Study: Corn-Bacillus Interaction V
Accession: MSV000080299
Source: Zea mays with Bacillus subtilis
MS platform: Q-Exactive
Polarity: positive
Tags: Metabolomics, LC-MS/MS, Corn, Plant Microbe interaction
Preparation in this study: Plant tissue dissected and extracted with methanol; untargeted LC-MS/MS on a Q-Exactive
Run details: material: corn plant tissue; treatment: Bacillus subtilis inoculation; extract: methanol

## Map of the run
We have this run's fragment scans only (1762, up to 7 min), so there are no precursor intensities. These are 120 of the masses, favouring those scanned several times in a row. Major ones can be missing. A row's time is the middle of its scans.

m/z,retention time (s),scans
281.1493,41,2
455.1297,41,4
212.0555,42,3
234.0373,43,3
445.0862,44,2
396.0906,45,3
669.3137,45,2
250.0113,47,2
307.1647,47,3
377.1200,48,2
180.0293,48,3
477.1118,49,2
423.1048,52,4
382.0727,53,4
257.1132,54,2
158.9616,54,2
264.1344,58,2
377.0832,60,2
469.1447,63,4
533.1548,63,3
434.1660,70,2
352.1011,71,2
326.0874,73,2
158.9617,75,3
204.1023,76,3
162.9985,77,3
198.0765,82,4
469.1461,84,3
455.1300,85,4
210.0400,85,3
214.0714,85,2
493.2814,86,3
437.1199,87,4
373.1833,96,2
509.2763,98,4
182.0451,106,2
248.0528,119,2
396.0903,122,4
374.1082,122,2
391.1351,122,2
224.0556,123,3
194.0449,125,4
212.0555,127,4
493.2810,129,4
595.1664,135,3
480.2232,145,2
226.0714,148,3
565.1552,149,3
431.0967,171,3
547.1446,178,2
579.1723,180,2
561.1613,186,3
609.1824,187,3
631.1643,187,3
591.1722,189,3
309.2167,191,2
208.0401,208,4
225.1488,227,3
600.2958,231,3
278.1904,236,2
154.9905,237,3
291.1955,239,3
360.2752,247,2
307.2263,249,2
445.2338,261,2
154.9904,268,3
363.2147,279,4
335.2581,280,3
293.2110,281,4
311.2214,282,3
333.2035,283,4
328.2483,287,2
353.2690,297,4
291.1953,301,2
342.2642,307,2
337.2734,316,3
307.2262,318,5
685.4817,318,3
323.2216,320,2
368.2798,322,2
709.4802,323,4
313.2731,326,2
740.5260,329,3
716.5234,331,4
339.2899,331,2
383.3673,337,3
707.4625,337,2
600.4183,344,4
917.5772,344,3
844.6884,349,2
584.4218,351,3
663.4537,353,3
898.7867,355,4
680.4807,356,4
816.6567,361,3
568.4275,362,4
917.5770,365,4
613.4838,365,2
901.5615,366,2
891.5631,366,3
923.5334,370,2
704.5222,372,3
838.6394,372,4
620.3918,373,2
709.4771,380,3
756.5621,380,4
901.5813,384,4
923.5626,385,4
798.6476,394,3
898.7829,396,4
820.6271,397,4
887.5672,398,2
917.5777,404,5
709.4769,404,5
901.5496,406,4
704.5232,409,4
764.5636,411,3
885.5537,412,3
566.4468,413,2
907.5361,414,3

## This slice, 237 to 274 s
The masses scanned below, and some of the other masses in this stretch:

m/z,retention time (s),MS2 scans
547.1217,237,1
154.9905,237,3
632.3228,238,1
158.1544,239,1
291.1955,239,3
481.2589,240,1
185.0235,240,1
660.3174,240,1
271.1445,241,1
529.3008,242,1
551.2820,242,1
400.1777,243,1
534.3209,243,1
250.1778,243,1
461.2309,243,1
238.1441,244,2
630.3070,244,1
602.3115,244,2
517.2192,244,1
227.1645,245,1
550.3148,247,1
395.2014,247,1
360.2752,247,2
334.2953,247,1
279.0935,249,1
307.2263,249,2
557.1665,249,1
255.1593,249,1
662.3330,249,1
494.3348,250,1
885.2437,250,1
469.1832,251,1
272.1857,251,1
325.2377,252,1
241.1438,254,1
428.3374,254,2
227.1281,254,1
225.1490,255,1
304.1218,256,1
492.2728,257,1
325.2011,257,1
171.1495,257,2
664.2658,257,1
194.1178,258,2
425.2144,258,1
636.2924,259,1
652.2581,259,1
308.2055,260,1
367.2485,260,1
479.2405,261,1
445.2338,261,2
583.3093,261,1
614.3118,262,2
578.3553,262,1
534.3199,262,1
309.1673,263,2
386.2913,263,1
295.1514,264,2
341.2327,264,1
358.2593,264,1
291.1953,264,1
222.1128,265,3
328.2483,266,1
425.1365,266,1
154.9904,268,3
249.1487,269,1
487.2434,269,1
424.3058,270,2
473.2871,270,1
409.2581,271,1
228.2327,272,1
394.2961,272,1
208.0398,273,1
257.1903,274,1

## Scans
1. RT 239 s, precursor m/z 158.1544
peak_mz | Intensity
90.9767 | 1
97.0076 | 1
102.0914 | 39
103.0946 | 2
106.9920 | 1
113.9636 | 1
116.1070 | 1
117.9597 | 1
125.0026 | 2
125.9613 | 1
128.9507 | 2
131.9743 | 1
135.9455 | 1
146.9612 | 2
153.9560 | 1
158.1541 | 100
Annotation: Ion C9H20NO+, likely [M+H]+ of C9H19NO; structure open. (p = 0.97).
Annotated peaks:
m/z 158.1541 C9H20NO+ (precursor)
m/z 102.0914 C5H12NO+

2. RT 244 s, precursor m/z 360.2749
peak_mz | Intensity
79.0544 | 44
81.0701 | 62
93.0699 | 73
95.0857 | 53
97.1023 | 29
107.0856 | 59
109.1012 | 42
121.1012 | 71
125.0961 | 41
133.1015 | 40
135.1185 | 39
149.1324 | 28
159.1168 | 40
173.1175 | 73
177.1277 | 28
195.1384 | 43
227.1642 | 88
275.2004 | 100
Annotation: Ion C19H38NO5+, likely [M+NH4]+ of C19H34O5; structure open. (p = 0.92).
Annotated peaks:
m/z 275.2004 C18H27O2+
m/z 227.1642 C13H23O3+
m/z 195.1384 C12H19O2+
m/z 177.1277 C12H17O+
m/z 173.1175 C9H17O3+
m/z 159.1168 C12H15+
m/z 149.1324 C11H17+
m/z 133.1015 C10H13+
m/z 125.0961 C8H13O+
m/z 121.1012 C9H13+
m/z 109.1012 C8H13+
m/z 107.0856 C8H11+
m/z 95.0857 C7H11+
m/z 93.0699 C7H9+
m/z 81.0701 C6H9+
m/z 79.0544 C6H7+

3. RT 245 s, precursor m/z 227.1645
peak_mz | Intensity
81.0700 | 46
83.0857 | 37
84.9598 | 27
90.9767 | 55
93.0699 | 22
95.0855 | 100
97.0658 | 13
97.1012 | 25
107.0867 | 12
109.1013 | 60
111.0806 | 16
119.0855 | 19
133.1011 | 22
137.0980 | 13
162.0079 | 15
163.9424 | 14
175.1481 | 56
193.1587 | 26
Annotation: The ion is C13H23O3+. (p = 1.00).
Annotated peaks:
m/z 133.1011 C10H13+
m/z 119.0855 C9H11+
m/z 111.0806 C7H11O+
m/z 109.1013 C8H13+
m/z 97.1012 C7H13+
m/z 97.0658 C6H9O+
m/z 95.0855 C7H11+
m/z 93.0699 C7H9+
m/z 83.0857 C6H11+
m/z 81.0700 C6H9+

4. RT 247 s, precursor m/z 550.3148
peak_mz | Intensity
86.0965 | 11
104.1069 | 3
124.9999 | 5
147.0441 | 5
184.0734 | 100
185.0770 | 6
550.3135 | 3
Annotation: The ion is C26H49NO9P+. (p = 0.92). Likely class: Glycerophospholipids.
Annotated peaks:
m/z 550.3135 C26H49NO9P+ (precursor)
m/z 184.0734 C5H15NO4P+
m/z 147.0441 C9H7O2+
m/z 124.9999 C2H6O4P+
m/z 86.0965 C5H12N+

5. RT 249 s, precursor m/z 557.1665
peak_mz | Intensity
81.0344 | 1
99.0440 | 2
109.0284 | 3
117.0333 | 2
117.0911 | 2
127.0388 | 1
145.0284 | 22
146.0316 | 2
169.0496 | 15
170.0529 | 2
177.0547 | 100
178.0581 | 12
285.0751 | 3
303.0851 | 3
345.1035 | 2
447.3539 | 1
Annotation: The ion is C28H29O12+. (p = 0.91). Likely class: Cinnamic acids and derivatives.
Annotated peaks:
m/z 177.0547 C10H9O3+
m/z 169.0496 C8H9O4+
m/z 145.0284 C9H5O2+

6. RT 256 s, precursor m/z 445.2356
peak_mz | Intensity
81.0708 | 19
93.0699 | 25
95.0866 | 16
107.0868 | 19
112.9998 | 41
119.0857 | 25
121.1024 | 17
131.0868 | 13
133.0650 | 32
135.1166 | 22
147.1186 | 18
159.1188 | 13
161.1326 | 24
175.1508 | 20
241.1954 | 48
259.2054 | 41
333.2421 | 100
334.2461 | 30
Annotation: Ion C22H38O7P+, likely [M+H]+ of C22H37O7P; structure open. (p = 0.85).
Candidates for C22H37O7P [M+H]+, with the chance of each:
CCC=CCC=CCC=CCC=CCCCCC(=O)OCC(O)COP(=O)(O)OC (in silico) 0.08
CCC=CCC=CCC=CCC=CCCCCC(=O)OC(CO)COP(=O)(O)OC (in silico) 0.03
none of these 0.89
Annotated peaks:
m/z 333.2421 C21H33O3+
m/z 259.2054 C18H27O+
m/z 241.1954 C18H25+
m/z 161.1326 C12H17+
m/z 135.1166 C10H15+
m/z 133.0650 C9H9O+
m/z 119.0857 C9H11+
m/z 112.9998 CH6O4P+
m/z 93.0699 C7H9+
m/z 81.0708 C6H9+

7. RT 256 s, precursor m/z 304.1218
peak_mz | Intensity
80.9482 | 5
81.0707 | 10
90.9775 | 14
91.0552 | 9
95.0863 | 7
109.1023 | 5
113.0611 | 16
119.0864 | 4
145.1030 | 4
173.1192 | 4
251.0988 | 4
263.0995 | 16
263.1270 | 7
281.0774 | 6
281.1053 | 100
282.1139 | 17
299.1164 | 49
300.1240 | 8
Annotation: By mass alone: 95.0863 C7H11+, 81.0707 C6H9+.

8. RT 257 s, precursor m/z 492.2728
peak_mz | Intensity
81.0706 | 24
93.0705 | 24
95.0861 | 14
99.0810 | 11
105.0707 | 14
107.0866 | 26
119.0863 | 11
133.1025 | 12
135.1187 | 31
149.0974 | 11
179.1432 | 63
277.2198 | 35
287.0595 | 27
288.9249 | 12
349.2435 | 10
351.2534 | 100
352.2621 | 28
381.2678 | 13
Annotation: Ion formula probably C23H43NO8P+. (p = 0.59). Likely class: Glycerophospholipids.
Annotated peaks:
m/z 352.2621 C17H39NO4P+
m/z 351.2534 C21H35O4+
m/z 179.1432 C12H19O+
m/z 119.0863 C9H11+
m/z 105.0707 C8H9+
m/z 99.0810 C6H11O+
m/z 95.0861 C7H11+
m/z 93.0705 C7H9+
m/z 81.0706 C6H9+

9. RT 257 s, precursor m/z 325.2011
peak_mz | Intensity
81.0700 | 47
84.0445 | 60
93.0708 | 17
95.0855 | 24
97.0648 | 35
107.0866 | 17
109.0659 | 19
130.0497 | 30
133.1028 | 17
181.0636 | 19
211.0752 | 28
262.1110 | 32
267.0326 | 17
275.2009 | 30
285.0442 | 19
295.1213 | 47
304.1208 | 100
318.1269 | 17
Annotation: The ion is C18H29O5+. This scan alone may not settle the call. Some main peaks are unassigned, so the spectrum may be mixed.

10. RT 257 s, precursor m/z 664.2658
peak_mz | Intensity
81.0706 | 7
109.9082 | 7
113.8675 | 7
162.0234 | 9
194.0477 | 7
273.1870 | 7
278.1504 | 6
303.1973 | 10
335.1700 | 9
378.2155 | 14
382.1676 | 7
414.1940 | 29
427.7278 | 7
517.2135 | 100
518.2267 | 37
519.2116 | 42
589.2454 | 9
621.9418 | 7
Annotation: Ion formula probably C38H38N3O8+. (p = 0.61).
Annotated peaks:
m/z 519.2116 C29H31N2O7+
m/z 518.2267 C29H32N3O6+
m/z 517.2135 C33H29N2O4+
m/z 414.1940 C26H26N2O3+•
m/z 278.1504 C14H20N3O3+
m/z 81.0706 C6H9+

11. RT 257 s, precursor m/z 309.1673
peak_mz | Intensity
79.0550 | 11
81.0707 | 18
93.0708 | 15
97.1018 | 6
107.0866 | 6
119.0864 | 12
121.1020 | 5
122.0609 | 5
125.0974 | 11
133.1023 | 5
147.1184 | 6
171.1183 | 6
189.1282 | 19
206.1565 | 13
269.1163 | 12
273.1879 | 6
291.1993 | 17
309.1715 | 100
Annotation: By mass alone: 121.1020 C9H13+, 119.0864 C9H11+, 97.1018 C7H13+, 93.0708 C7H9+, 81.0707 C6H9+, 79.0550 C6H7+.

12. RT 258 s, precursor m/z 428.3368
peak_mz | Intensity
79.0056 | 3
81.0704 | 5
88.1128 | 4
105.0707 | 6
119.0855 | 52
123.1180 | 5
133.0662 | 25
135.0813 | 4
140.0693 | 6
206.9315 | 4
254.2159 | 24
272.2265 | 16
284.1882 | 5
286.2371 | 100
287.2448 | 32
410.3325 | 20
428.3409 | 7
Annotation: Ion formula probably C24H46NO5+. (p = 0.51).
Annotated peaks:
m/z 428.3409 C24H46NO5+ (precursor)
m/z 286.2371 C16H32NO3+
m/z 119.0855 C9H11+
m/z 105.0707 C8H9+
m/z 88.1128 C5H14N+
m/z 81.0704 C6H9+

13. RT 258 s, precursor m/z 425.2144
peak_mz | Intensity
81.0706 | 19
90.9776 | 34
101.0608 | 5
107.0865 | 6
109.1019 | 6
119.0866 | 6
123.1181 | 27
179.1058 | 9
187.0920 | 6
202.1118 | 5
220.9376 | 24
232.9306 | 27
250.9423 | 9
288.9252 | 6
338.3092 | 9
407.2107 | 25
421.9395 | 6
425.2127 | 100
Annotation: By mass alone: 109.1019 C8H13+, 107.0865 C8H11+, 81.0706 C6H9+.

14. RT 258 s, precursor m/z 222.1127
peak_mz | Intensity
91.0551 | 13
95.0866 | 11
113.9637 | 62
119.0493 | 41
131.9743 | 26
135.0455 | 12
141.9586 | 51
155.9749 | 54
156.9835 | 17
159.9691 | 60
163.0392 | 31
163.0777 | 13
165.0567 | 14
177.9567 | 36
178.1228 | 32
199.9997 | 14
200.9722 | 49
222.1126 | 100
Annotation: Ion formula probably C12H16NO3+. This scan alone may not settle the call. Some main peaks are unassigned, so the spectrum may be mixed.

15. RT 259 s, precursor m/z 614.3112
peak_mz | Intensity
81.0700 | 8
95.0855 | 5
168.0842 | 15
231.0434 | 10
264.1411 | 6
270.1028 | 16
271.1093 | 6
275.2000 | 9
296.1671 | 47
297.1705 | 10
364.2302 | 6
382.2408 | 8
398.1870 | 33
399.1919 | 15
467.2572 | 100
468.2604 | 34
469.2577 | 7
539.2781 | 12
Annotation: Ion C29H48N3O9S+, likely [M+H]+ of C29H47N3O9S; structure open. (p = 0.81). Likely class: Carboxylic acids and derivatives. This ion alone may not settle the call.
Annotated peaks:
m/z 539.2781 C27H43N2O7S+
m/z 467.2572 C24H39N2O5S+
m/z 398.1870 C19H30N2O5S+•
m/z 382.2408 C21H36NO3S+
m/z 364.2302 C21H34NO2S+
m/z 296.1671 C16H26NO2S+
m/z 275.2000 C18H27O2+
m/z 271.1093 C15H15N2O3+
m/z 270.1028 C18H12N3+
m/z 264.1411 C15H22NOS+
m/z 168.0842 C9H14NS+
m/z 95.0855 C7H11+
m/z 81.0700 C6H9+

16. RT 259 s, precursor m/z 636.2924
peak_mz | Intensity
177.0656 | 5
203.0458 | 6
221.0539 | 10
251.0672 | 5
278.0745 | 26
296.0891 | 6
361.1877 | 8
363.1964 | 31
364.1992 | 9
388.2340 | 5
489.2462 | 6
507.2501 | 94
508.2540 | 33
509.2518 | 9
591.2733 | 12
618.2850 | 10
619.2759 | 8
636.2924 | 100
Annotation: Comes out with scan 15, and together they fit one molecule, C29H47N3O9S, as [M+H]+ there and [M+Na]+ here. The ion is then C29H47N3NaO9S+.
Annotated peaks:
m/z 636.2924 C29H47N3NaO9S+ (precursor)
m/z 618.2850 C29H45N3NaO8S+
m/z 591.2733 C28H44N2NaO8S+
m/z 507.2501 C24H40N2NaO6S+
m/z 221.0539 C8H10N2NaO4+
m/z 177.0656 C9H9N2O2+

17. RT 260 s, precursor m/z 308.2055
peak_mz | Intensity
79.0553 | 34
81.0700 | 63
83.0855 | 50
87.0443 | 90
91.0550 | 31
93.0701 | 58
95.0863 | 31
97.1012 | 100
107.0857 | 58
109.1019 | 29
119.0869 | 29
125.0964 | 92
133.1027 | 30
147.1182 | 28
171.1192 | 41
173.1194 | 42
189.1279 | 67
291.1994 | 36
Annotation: By mass alone: 125.0964 C8H13O+, 109.1019 C8H13+, 107.0857 C8H11+, 97.1012 C7H13+, 95.0863 C7H11+, 93.0701 C7H9+, 91.0550 C7H7+, 87.0443 C4H7O2+, 83.0855 C6H11+, 81.0700 C6H9+. Commonly read as 91.0550 (benzyl or tropylium), though other structures fit. Formula candidates: C14H30NO6+ 0.13.

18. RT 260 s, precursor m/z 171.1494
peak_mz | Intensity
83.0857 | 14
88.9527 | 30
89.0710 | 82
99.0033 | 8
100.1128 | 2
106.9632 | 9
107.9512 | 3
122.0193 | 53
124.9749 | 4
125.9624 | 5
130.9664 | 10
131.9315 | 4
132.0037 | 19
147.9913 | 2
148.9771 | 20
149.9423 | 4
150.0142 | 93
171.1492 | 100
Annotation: Ion formula probably C9H19N2O+. The call may need more than this one scan. Some main peaks are unassigned, so the spectrum may be mixed.

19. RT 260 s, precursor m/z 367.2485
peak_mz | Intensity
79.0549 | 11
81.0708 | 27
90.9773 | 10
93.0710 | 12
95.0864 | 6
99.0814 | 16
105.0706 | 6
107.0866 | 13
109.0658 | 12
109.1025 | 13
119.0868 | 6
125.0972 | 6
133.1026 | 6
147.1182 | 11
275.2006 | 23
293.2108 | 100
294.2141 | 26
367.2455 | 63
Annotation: By mass alone: 105.0706 C8H9+, 95.0864 C7H11+, 79.0549 C6H7+. Formula candidates: C21H35O5+ 0.25.

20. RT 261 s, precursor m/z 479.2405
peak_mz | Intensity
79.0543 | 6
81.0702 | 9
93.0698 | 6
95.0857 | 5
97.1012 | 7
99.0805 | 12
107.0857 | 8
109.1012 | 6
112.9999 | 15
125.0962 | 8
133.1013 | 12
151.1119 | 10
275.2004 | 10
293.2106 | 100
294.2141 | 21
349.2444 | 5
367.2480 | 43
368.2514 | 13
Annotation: By mass alone: 151.1119 C10H15O+, 133.1013 C10H13+, 125.0962 C8H13O+, 109.1012 C8H13+, 107.0857 C8H11+, 99.0805 C6H11O+, 97.1012 C7H13+, 95.0857 C7H11+, 93.0698 C7H9+, 81.0702 C6H9+, 79.0543 C6H7+.

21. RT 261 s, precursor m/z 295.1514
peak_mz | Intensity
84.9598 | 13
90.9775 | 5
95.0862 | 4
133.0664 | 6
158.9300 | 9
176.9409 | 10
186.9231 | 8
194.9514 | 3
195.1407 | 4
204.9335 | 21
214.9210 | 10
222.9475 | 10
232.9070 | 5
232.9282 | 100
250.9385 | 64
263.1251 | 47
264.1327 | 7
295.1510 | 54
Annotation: Ion C14H24NaO5+, likely [M+Na]+ of C14H24O5; structure open. Some main peaks are unassigned, so the spectrum may be mixed.

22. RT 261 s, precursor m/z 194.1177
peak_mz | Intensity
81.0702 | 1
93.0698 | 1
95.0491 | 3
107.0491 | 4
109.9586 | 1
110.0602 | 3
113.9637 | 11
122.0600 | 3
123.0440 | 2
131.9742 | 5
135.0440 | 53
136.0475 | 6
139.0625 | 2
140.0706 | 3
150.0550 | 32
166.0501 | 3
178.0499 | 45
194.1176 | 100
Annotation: Ion C11H16NO2+, likely [M+H]+ of C11H15NO2; structure open. (p = 0.73).
Annotated peaks:
m/z 194.1176 C11H16NO2+ (precursor)
m/z 150.0550 C8H8NO2+
m/z 140.0706 C7H10NO2+
m/z 135.0440 C8H7O2+
m/z 122.0600 C7H8NO+
m/z 110.0602 C6H8NO+
m/z 107.0491 C7H7O+
m/z 95.0491 C6H7O+

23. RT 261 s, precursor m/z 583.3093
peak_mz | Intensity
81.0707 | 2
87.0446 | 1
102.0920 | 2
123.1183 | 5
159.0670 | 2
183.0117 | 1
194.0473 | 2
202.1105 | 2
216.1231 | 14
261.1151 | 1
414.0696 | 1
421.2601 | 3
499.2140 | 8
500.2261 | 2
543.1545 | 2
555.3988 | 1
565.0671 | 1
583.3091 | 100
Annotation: The ion is C28H48NaO11+. This ion alone may not settle the call.

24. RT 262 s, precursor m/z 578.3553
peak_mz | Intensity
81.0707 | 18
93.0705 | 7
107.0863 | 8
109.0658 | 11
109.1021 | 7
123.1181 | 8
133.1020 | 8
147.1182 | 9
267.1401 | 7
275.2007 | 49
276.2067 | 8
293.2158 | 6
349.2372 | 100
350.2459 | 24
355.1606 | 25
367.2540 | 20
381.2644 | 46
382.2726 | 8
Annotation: Ion C28H52NO11+, likely [M+NH4]+ of C28H48O11; structure open. (p = 0.91).
Annotated peaks:
m/z 382.2726 C25H36NO2+
m/z 381.2644 C22H37O5+
m/z 355.1606 C14H27O10+
m/z 350.2459 C21H34O4+•
m/z 275.2007 C18H27O2+
m/z 133.1020 C10H13+
m/z 109.1021 C8H13+
m/z 107.0863 C8H11+
m/z 93.0705 C7H9+
m/z 81.0707 C6H9+

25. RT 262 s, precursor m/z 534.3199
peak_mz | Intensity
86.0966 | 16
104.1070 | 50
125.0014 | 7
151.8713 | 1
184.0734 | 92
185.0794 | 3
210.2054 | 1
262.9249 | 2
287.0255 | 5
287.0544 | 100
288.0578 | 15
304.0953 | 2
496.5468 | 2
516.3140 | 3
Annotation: The ion is C26H49NO8P+. (p = 0.96). Likely class: Glycerophospholipids. This scan alone may not settle the call.
Annotated peaks:
m/z 184.0734 C5H15NO4P+
m/z 104.1070 C5H14NO+
m/z 86.0966 C5H12N+

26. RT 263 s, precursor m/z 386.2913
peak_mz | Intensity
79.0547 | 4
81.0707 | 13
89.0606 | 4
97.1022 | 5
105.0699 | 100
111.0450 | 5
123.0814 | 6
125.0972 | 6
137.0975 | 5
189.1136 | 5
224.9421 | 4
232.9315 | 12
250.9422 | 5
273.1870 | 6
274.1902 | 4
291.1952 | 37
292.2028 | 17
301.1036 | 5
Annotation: Formula candidates: C21H40NO5+ 0.58. Under C21H40NO5+: assigned ions: 291.1952 C18H27O3+, 123.0814 C8H11O+, 111.0450 C6H7O2+, 105.0699 C8H9+, 81.0707 C6H9+.

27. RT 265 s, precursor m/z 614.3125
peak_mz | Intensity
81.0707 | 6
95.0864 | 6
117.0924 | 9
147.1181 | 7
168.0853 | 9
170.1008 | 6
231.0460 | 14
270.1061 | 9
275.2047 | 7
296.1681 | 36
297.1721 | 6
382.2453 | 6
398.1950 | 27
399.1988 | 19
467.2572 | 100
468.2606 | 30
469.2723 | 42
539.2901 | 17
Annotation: Ion formula probably C29H48N3O9S+. This ion alone may not settle the call. (p = 0.54).
Annotated peaks:
m/z 467.2572 C24H39N2O5S+
m/z 399.1988 C18H29N3O7+•
m/z 398.1950 C15H32N3O7S+
m/z 382.2453 C17H36NO8+
m/z 296.1681 C16H26NO2S+
m/z 275.2047 C15H31O2S+
m/z 270.1061 C15H16N3S+
m/z 231.0460 C4H11N2O9+
m/z 170.1008 C9H16NS+
m/z 95.0864 C7H11+
m/z 81.0707 C6H9+

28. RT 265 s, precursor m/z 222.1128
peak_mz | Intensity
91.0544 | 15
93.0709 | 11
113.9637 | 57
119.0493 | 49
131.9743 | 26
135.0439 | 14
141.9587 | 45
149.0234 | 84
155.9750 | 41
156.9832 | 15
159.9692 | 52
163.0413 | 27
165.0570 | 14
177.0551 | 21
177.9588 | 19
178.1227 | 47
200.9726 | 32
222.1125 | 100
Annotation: The ion is C12H16NO3+. This scan alone may not settle the call.

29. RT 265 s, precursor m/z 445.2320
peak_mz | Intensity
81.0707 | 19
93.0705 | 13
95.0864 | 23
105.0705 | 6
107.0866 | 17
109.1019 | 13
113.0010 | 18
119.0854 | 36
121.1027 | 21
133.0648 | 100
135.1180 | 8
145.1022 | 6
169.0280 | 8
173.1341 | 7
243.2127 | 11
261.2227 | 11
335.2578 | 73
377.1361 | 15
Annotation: Ion formula probably C24H33N2O6+. (p = 0.51).
Annotated peaks:
m/z 261.2227 C18H29O+
m/z 145.1022 C11H13+
m/z 133.0648 C9H9O+
m/z 119.0854 C9H11+
m/z 109.1019 C8H13+
m/z 105.0705 C8H9+
m/z 95.0864 C7H11+
m/z 93.0705 C7H9+
m/z 81.0707 C6H9+

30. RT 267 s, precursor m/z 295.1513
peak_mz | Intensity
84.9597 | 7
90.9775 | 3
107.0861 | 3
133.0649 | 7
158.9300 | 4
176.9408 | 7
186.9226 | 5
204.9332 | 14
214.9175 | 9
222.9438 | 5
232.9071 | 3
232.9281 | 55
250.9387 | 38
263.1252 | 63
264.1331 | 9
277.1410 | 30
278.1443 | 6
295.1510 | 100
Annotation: Ion C14H24NaO5+, likely [M+Na]+ of C14H24O5; structure open.

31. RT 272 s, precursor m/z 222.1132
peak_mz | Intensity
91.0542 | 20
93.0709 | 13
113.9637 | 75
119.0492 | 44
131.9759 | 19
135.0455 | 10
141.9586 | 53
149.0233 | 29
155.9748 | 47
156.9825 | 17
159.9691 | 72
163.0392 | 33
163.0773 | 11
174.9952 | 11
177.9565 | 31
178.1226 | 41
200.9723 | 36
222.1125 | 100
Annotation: Ion formula probably C12H16NO3+. This scan alone may not settle the call. Some main peaks are unassigned, so the spectrum may be mixed.

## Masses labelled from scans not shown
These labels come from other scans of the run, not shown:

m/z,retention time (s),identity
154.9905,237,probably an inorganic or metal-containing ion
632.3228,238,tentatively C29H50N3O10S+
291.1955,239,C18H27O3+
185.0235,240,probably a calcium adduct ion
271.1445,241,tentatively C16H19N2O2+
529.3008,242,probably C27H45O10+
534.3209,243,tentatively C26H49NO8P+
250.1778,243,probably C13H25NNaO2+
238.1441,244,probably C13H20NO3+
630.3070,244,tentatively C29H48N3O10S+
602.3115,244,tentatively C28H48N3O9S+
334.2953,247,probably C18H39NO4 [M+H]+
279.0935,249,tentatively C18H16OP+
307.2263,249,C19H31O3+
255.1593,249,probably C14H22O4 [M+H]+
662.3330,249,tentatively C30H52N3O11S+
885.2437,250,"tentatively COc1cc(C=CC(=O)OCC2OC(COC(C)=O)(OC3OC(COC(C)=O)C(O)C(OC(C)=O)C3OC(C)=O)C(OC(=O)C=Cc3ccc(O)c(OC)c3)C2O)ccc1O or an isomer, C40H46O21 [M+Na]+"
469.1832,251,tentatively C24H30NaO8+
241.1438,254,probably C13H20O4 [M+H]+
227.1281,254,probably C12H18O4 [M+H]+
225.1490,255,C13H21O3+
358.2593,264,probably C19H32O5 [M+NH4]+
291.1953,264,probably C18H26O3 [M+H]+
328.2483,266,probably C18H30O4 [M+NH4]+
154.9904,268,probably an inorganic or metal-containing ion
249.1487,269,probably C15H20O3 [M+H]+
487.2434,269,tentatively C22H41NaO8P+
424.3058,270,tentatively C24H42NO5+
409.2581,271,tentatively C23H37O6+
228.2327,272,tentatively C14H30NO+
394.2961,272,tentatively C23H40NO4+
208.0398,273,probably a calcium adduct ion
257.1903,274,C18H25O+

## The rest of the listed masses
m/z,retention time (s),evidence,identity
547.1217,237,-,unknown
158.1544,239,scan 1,probably C9H19NO [M+H]+
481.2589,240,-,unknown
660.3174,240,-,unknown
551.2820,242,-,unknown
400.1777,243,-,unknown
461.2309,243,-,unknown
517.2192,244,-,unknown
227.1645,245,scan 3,C13H23O3+
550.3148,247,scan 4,C26H49NO9P+
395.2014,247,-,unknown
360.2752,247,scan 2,probably C19H34O5 [M+NH4]+
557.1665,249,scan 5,C28H29O12+
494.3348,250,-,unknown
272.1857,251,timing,probably [M+NH4]+ of the molecule that gives 255.1593 (C14H22O4)
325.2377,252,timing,probably [M+H-H2O]+ of the molecule that gives 360.2752 (C19H34O5)
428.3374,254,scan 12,tentatively C24H46NO5+
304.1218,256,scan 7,unknown
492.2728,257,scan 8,tentatively C23H43NO8P+
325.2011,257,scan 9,probably C18H29O5+ (the spectrum may be mixed)
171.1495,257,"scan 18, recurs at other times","tentatively C9H19N2O+ (the spectrum may be mixed) (perhaps background, or a peak's tail)"
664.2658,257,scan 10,tentatively C38H38N3O8+
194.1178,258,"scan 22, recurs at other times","probably C11H15NO2 [M+H]+ (perhaps background, or a peak's tail)"
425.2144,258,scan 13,unknown
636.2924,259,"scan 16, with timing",probably [M+Na]+ of the molecule that gives 614.3118 (C29H47N3O9S)
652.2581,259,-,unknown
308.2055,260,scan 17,unknown
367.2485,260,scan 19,unknown
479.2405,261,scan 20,unknown
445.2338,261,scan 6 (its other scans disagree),probably C22H37O7P [M+H]+
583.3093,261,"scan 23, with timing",probably [M+Na]+ of the molecule that gives 578.3553 (C28H48O11)
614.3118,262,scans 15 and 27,probably C29H47N3O9S [M+H]+
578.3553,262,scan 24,probably C28H48O11 [M+NH4]+
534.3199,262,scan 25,probably C26H49NO8P+
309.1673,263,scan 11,unknown
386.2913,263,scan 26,unknown
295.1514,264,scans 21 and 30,probably C14H24O5 [M+Na]+ (the spectrum may be mixed)
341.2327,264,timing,probably [M+H]+ of the molecule that gives 358.2593 (C19H32O5)
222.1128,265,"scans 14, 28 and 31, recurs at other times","tentatively C12H16NO3+ (the spectrum may be mixed) (perhaps background, or a peak's tail)"
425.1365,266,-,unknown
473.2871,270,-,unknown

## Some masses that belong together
- At 247 s, 2 masses probably come from one molecule, C19H34O5: 360.2752 [M+NH4]+ and 325.2377 [M+H-H2O]+.
- At 249 s, 2 masses probably come from one molecule, C14H22O4: 255.1593 [M+H]+ and 272.1857 [M+NH4]+.
- At 262 s, 2 masses probably come from one molecule, C29H47N3O9S: 614.3118 [M+H]+ and 636.2924 [M+Na]+.
- At 262 s, 2 masses probably come from one molecule, C28H48O11: 578.3553 [M+NH4]+ and 583.3093 [M+Na]+.
- At 264 s, 2 masses probably come from one molecule, C19H32O5: 358.2593 [M+NH4]+ and 341.2327 [M+H]+.